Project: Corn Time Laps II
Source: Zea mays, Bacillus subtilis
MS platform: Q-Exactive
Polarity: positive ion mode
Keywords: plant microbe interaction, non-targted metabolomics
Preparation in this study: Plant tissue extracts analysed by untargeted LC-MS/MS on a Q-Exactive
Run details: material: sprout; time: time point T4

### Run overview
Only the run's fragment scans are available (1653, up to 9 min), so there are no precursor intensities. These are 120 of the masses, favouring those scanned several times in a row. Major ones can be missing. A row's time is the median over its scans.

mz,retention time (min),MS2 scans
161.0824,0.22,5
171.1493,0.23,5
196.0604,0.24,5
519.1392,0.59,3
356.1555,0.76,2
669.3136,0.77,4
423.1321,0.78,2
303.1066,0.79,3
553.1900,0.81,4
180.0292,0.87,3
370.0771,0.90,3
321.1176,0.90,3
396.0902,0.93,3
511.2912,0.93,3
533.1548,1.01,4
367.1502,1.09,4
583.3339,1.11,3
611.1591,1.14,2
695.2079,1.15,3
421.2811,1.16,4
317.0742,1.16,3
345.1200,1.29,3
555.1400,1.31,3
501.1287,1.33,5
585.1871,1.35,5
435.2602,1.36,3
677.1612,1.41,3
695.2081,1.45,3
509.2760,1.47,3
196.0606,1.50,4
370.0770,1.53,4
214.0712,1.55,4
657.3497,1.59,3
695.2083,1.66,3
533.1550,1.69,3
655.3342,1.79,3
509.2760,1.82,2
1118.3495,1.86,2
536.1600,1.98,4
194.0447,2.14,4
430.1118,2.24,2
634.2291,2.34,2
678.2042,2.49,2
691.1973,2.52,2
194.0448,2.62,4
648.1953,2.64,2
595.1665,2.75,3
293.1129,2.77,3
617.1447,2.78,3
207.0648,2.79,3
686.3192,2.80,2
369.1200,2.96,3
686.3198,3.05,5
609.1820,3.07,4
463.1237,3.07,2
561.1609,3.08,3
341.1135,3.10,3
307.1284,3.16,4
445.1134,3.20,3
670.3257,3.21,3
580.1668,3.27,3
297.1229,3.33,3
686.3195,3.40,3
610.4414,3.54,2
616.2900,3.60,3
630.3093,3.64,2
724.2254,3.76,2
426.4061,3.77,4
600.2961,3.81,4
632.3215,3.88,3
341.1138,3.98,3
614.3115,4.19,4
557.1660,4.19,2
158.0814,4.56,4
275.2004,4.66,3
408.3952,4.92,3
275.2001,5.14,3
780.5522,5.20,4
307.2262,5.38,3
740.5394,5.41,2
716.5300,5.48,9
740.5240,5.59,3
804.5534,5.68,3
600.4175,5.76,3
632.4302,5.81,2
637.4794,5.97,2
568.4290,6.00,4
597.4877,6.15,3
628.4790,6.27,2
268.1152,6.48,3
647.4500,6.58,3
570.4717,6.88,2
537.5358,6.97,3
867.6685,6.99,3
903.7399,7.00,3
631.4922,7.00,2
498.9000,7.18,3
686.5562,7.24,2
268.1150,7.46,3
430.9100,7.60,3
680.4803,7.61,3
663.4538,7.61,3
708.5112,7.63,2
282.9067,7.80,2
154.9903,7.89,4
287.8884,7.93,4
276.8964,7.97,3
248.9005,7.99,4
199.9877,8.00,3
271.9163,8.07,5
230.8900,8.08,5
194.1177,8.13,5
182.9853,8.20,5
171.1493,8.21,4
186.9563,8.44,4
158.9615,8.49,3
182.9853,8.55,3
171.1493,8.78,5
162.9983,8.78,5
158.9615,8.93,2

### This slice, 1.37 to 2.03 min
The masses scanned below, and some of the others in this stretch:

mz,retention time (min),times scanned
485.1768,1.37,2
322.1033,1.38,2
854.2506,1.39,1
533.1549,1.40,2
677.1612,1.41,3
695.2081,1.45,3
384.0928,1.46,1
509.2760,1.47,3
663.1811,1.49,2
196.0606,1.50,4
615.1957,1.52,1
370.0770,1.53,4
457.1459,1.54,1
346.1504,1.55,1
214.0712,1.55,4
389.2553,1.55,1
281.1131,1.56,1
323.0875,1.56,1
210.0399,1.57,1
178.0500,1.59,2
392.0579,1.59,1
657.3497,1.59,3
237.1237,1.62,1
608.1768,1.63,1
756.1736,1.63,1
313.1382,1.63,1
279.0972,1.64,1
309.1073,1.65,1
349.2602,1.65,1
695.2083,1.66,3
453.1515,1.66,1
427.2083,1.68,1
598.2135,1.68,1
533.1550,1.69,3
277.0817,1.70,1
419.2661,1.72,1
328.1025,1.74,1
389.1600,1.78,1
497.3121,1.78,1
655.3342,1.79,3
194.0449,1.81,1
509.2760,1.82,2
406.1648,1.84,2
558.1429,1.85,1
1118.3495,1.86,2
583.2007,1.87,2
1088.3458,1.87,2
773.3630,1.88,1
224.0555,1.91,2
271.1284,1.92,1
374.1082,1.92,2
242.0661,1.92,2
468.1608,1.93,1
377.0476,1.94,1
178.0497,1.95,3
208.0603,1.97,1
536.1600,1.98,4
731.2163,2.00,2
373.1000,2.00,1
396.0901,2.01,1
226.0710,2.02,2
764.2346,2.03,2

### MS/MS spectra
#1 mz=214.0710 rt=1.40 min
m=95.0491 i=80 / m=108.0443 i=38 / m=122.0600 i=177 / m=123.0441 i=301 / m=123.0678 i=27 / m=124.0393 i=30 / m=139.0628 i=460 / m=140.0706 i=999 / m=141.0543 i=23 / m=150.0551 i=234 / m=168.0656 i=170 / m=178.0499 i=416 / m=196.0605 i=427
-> C9H12NO5+; most likely C9H11NO5 as [M+H]+. No structure assigned.

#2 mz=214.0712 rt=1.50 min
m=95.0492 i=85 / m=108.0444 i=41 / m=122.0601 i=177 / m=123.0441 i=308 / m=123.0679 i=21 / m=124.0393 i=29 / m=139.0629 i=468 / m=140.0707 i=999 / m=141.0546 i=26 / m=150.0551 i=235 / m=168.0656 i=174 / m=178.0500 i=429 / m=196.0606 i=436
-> C9H12NO5+; most likely C9H11NO5 as [M+H]+. No structure assigned.

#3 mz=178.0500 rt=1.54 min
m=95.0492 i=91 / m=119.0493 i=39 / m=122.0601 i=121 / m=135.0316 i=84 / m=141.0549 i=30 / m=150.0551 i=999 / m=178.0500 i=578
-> Composition C9H8NO3+; not identified further.

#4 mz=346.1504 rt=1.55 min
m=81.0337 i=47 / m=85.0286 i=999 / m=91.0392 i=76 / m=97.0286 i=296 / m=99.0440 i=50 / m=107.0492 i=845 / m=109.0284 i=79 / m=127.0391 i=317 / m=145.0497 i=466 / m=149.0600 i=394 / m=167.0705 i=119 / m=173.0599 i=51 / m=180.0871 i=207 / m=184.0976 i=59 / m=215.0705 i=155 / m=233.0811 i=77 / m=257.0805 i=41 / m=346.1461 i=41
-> Composition C15H24NO8+; not identified further.

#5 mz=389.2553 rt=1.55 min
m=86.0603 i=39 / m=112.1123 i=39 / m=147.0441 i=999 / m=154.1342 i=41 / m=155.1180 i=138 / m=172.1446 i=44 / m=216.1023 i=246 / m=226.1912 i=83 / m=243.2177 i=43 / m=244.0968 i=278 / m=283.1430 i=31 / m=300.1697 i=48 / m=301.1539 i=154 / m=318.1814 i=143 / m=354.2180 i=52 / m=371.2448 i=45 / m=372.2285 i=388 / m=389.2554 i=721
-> Ion formula probably C21H33N4O3+.

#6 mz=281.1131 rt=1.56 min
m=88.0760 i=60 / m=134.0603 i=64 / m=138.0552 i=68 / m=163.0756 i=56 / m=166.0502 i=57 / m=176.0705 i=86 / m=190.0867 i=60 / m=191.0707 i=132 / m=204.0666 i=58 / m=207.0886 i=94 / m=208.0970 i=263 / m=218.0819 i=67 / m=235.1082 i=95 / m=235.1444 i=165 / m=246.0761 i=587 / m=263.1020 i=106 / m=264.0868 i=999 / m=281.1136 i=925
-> C13H17N2O5+; most likely C13H16N2O5 as [M+H]+. No structure assigned.

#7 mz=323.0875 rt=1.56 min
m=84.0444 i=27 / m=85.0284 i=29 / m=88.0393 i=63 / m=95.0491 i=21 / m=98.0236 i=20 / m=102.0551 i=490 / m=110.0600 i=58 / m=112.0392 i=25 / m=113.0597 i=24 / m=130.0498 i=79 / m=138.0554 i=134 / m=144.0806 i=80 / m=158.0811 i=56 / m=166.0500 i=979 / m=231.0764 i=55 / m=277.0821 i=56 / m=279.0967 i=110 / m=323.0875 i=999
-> Ion formula probably C14H15N2O7+.

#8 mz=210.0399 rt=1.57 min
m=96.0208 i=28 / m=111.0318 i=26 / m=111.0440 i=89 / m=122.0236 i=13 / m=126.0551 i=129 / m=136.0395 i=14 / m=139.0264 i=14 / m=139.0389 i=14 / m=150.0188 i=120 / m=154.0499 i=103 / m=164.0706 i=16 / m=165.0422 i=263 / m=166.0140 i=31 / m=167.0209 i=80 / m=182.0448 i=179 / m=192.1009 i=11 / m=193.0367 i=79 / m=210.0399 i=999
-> Composition C9H8NO5+; not identified further.

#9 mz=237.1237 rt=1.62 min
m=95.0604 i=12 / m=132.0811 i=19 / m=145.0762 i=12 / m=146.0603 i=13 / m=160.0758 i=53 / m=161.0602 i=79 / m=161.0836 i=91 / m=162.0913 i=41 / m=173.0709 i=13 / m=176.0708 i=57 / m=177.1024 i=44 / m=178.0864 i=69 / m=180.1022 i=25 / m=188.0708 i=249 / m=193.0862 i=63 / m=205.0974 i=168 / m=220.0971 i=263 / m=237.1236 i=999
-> C12H17N2O3+; most likely C12H16N2O3 as [M+H]+. No structure assigned.

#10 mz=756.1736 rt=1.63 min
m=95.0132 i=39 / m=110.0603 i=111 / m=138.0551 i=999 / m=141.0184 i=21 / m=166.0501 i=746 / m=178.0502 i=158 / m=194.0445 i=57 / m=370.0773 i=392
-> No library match. Formula candidates: C42H30NO13+, score 0.13. By mass alone: 138.0551 C7H8NO2+, 110.0603 C6H8NO+.

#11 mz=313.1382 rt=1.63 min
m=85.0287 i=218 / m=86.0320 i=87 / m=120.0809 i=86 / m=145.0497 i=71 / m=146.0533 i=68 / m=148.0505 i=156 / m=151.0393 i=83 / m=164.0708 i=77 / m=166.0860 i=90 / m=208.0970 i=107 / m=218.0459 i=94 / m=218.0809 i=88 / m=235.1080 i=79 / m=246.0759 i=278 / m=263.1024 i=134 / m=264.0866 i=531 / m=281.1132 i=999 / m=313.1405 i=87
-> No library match. Formula candidates: C14H21N2O6+, score 0.09. Losses from the precursor: CH4O to 281.1132. By mass alone: 145.0497 C6H9O4+, 120.0809 C8H10N+, 85.0287 C4H5O2+.

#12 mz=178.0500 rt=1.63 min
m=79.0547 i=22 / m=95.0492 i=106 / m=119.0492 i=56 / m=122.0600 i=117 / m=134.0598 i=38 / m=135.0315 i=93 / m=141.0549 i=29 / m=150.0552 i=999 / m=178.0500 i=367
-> Composition C9H8NO3+; not identified further.

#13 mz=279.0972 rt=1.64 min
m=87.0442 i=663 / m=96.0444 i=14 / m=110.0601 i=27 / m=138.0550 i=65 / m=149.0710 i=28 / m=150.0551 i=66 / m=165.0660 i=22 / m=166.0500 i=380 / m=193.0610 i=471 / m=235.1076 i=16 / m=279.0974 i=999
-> Ion C13H15N2O5+; neutral C13H14N2O5, RDBE 8; structure open.

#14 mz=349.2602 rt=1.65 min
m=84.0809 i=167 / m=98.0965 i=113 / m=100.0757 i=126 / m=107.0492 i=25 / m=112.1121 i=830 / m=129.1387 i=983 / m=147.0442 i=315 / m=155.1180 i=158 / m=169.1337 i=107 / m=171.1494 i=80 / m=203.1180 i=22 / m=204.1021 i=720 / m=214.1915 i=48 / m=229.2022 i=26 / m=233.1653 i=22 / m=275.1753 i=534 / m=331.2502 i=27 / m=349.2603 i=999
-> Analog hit: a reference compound | CCc1ccc(C(=O)NCCCNCCCCNCCCN)cc1 | [M+H]+ | delta +13.9793 | +O -H2. That gives C19H32N4O2 ([M+H]+). Most simply CH2 oxidized to a carbonyl, position undetermined. The link is tentative.

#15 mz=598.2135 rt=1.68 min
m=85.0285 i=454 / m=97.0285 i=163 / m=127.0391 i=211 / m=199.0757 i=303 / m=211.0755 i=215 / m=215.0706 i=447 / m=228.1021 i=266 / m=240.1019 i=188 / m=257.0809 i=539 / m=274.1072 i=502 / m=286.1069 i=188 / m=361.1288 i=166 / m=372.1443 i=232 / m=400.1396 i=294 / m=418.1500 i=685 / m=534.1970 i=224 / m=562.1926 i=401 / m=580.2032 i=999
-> Ion formula probably C27H36NO14+.

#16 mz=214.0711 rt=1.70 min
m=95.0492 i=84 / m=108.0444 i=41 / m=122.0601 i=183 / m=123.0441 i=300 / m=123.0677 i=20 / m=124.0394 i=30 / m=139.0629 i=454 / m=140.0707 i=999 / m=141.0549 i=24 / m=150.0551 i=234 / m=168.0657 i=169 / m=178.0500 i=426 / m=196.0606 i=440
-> C9H12NO5+; most likely C9H11NO5 as [M+H]+. No structure assigned.

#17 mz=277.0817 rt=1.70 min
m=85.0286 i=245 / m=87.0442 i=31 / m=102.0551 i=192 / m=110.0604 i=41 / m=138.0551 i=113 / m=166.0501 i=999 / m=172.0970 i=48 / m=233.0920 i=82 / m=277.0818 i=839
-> Ion formula probably C13H13N2O5+. This ion alone may not settle the call.

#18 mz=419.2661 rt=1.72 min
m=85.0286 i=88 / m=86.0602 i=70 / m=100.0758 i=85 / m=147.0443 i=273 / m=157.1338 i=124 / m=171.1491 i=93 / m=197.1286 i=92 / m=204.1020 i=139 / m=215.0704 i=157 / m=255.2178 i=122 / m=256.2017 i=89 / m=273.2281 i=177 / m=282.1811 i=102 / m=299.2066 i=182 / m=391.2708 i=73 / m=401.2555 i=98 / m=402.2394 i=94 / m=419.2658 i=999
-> C22H35N4O4+; most likely C22H34N4O4 as [M+H]+. No structure assigned.

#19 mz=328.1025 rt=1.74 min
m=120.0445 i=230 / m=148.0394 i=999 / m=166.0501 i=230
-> C14H18NO8+; most likely C14H17NO8 as [M+H]+. No structure assigned.
Candidates for C14H17NO8 [M+H]+, with the chance of each:
  HBOA + O-Hex, O=C1Nc2ccccc2OC1OC1OC(CO)C(O)C(O)C1O: 0.37
  O=C1Oc2ccccc2NC1OC1OC(CO)C(O)C(O)C1O: 0.11
  something else: 0.52

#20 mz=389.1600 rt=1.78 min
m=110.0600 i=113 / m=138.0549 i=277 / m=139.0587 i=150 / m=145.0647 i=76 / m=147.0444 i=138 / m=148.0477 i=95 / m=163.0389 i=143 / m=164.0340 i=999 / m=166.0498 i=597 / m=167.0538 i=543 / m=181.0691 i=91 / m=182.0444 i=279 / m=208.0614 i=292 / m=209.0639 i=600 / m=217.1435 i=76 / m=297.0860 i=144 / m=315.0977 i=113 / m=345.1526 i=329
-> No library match. No confident formula. By mass alone: 138.0549 C7H8NO2+, 110.0600 C6H8NO+.

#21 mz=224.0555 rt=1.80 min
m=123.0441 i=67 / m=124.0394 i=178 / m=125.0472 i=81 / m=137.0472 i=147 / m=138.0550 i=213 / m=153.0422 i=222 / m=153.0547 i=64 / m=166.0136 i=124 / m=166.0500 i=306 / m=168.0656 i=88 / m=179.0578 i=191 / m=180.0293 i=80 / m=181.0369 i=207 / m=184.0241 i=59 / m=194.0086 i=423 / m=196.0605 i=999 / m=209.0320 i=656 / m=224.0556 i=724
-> Ion formula probably C10H10NO5+.

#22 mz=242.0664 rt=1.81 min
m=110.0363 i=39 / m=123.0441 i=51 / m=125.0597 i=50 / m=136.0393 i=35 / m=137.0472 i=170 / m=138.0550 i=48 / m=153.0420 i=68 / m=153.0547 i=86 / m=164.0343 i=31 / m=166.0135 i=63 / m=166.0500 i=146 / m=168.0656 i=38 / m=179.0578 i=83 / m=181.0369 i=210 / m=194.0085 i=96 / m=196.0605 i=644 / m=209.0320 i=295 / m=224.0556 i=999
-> Composition C10H12NO6+; not identified further.

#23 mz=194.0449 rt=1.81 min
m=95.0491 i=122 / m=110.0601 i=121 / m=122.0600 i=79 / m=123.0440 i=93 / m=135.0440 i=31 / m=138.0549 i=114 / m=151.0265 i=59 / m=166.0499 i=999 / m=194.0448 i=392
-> Composition C9H8NO4+; not identified further. May be an in-source fragment.

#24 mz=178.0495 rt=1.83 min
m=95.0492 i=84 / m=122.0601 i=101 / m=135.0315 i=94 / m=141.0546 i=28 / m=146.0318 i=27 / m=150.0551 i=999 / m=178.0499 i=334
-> Composition C9H8NO3+; not identified further. May be an in-source fragment.

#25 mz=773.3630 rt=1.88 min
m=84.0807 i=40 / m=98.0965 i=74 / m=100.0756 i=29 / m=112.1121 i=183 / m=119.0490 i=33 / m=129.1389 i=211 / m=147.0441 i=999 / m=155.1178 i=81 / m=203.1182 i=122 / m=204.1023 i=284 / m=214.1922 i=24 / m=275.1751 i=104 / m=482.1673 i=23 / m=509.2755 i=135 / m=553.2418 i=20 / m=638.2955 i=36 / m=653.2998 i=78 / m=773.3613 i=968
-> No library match. No confident formula. By mass alone: 155.1178 C8H15N2O+, 129.1389 C7H17N2+, 112.1121 C7H14N+, 98.0965 C6H12N+.

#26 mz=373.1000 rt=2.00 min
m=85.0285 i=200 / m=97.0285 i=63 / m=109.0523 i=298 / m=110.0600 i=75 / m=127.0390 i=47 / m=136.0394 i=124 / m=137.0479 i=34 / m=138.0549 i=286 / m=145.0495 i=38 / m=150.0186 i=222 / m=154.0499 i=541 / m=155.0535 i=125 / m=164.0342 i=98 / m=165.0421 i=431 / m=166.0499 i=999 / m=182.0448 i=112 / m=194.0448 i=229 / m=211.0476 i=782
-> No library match. Formula candidates: C16H18N2NaO7+, score 0.09. Losses from the precursor: C6H10O5 to 211.0476. By mass alone: 154.0499 C7H8NO3+, 138.0549 C7H8NO2+, 110.0600 C6H8NO+, 97.0285 C5H5O2+, 85.0285 C4H5O2+.

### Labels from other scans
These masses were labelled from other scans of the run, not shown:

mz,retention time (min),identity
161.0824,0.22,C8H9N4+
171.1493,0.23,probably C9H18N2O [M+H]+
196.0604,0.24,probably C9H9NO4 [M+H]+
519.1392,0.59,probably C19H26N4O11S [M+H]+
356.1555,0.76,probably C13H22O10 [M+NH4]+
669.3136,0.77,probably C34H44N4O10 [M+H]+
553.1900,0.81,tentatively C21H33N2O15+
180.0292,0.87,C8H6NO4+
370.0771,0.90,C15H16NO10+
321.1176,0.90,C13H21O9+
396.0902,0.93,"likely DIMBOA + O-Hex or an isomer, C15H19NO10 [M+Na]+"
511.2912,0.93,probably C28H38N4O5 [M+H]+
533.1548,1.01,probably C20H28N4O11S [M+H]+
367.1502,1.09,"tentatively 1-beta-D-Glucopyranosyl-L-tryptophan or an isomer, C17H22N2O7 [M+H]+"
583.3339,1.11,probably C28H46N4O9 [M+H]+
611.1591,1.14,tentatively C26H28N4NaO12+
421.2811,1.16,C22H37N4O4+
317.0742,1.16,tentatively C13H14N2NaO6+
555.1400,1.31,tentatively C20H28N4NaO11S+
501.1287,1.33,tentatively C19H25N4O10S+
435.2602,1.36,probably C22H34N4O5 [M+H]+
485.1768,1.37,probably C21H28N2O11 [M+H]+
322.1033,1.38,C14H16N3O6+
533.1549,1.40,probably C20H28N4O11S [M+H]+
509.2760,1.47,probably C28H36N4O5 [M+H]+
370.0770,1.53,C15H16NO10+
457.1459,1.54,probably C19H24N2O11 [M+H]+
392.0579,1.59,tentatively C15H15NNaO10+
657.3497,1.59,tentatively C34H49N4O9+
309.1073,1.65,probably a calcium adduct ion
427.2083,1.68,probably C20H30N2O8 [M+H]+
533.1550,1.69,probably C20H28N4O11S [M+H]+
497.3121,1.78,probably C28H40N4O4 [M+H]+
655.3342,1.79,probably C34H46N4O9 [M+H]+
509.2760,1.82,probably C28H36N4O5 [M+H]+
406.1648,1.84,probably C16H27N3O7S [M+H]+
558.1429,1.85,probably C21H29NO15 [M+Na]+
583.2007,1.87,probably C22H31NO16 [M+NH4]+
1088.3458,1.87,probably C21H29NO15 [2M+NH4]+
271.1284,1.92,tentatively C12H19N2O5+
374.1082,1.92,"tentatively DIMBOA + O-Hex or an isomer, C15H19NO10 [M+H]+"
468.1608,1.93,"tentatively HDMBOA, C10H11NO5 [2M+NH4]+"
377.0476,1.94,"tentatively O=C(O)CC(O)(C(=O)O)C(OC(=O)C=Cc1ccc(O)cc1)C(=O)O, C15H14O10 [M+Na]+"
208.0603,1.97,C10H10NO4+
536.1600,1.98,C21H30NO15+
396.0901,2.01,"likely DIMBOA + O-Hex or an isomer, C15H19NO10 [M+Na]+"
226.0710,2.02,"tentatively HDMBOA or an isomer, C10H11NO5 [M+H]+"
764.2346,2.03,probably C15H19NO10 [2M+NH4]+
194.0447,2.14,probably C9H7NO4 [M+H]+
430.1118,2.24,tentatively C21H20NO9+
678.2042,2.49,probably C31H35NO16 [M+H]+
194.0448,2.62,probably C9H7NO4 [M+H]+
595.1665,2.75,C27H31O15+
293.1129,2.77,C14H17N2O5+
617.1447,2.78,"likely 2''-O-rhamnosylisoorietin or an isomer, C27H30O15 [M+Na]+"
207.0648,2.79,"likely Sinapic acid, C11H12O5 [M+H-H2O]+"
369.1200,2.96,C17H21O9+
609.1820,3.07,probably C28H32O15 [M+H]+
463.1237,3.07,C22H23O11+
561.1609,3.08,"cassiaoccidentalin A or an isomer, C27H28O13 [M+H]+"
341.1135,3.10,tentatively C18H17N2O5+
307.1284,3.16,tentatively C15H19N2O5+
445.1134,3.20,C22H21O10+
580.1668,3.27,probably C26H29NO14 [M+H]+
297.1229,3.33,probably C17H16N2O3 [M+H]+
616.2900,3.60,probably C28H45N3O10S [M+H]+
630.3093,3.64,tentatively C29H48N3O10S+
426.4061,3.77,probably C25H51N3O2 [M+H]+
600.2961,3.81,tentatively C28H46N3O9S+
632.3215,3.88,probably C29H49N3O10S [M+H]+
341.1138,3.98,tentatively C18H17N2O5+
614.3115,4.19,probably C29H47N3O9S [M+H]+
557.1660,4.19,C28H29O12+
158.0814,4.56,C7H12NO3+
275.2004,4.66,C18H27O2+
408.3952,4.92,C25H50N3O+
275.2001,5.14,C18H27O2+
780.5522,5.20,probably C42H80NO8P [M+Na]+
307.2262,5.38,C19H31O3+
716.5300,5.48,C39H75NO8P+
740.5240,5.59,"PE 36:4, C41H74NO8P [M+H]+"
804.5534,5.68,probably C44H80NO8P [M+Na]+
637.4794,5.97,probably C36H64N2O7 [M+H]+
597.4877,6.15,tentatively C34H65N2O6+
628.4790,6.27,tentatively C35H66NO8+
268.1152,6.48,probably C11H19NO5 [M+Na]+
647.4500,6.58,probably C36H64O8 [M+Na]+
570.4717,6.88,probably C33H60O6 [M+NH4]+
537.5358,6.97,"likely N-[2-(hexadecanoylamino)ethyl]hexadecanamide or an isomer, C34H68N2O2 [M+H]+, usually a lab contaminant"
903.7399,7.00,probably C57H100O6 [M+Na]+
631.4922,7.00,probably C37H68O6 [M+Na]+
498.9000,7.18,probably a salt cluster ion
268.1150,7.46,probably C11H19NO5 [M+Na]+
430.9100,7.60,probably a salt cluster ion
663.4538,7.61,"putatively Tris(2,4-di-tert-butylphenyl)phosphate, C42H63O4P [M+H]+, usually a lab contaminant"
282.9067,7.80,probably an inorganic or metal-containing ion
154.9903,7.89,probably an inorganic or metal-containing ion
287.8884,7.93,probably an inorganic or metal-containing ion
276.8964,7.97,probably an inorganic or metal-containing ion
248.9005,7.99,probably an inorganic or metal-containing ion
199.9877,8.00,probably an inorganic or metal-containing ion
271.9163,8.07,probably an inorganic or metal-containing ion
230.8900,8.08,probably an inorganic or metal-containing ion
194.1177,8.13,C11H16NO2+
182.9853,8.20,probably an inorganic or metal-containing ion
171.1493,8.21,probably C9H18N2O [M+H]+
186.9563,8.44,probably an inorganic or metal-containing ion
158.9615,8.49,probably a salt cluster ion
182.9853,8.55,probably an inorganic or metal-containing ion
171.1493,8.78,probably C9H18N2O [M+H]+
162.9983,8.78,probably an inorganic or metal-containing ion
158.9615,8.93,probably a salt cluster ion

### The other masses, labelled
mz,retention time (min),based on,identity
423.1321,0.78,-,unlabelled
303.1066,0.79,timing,probably [M+H-2H2O]+ of the molecule that gives 356.1555 (C13H22O10)
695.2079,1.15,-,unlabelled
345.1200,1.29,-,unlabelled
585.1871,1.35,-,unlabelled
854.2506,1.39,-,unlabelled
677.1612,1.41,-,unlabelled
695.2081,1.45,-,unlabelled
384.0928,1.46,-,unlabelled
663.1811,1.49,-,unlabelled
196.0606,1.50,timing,probably [M+H-H2O]+ of the molecule that gives 214.0712 (C9H11NO5)
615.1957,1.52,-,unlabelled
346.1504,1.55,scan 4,C15H24NO8+
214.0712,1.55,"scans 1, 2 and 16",probably C9H11NO5 [M+H]+
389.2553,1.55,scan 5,tentatively C21H33N4O3+
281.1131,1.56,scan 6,probably C13H16N2O5 [M+H]+
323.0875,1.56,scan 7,tentatively C14H15N2O7+
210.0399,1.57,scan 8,C9H8NO5+
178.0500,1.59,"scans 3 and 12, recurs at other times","C9H8NO3+ (perhaps background, or a peak's tail)"
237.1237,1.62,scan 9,probably C12H16N2O3 [M+H]+
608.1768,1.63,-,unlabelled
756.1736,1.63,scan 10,unlabelled
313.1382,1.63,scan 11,unlabelled
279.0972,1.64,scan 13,C13H15N2O5+
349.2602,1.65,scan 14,probably C19H32N4O2 [M+H]+
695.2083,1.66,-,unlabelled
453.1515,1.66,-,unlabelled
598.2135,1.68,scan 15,tentatively C27H36NO14+
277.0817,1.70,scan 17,tentatively C13H13N2O5+
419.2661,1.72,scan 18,probably C22H34N4O4 [M+H]+
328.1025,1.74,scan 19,probably C14H17NO8 [M+H]+
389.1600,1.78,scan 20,unlabelled
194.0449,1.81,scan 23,C9H8NO4+
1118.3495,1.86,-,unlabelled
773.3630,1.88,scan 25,unlabelled
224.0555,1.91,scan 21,tentatively C10H10NO5+
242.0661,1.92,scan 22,C10H12NO6+
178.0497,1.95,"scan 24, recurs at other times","C9H8NO3+ (perhaps background, or a peak's tail)"
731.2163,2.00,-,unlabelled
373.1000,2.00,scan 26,unlabelled
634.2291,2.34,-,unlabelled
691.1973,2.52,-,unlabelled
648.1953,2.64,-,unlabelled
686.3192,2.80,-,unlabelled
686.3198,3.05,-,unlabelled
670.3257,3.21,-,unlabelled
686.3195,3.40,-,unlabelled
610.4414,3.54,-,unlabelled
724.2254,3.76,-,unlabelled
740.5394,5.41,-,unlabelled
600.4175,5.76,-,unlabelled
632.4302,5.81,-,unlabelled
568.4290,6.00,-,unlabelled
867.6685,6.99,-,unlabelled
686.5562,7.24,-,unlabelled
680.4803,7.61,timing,"probably [M+NH4]+ of the molecule that gives 663.4538 (putatively Tris(2,4-di-tert-butylphenyl)phosphate), usually a lab contaminant"
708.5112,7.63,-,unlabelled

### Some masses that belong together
- At 0.76 min, 2 masses probably come from one molecule, C13H22O10: 356.1555 [M+NH4]+ and 303.1066 [M+H-2H2O]+.
- At 1.55 min, 2 masses probably come from one molecule, C9H11NO5: 214.0712 [M+H]+ and 196.0606 [M+H-H2O]+.
- At 7.61 min, 2 masses probably come from one molecule, putatively Tris(2,4-di-tert-butylphenyl)phosphate (C42H63O4P), usually a lab contaminant: 663.4538 [M+H]+ and 680.4803 [M+NH4]+.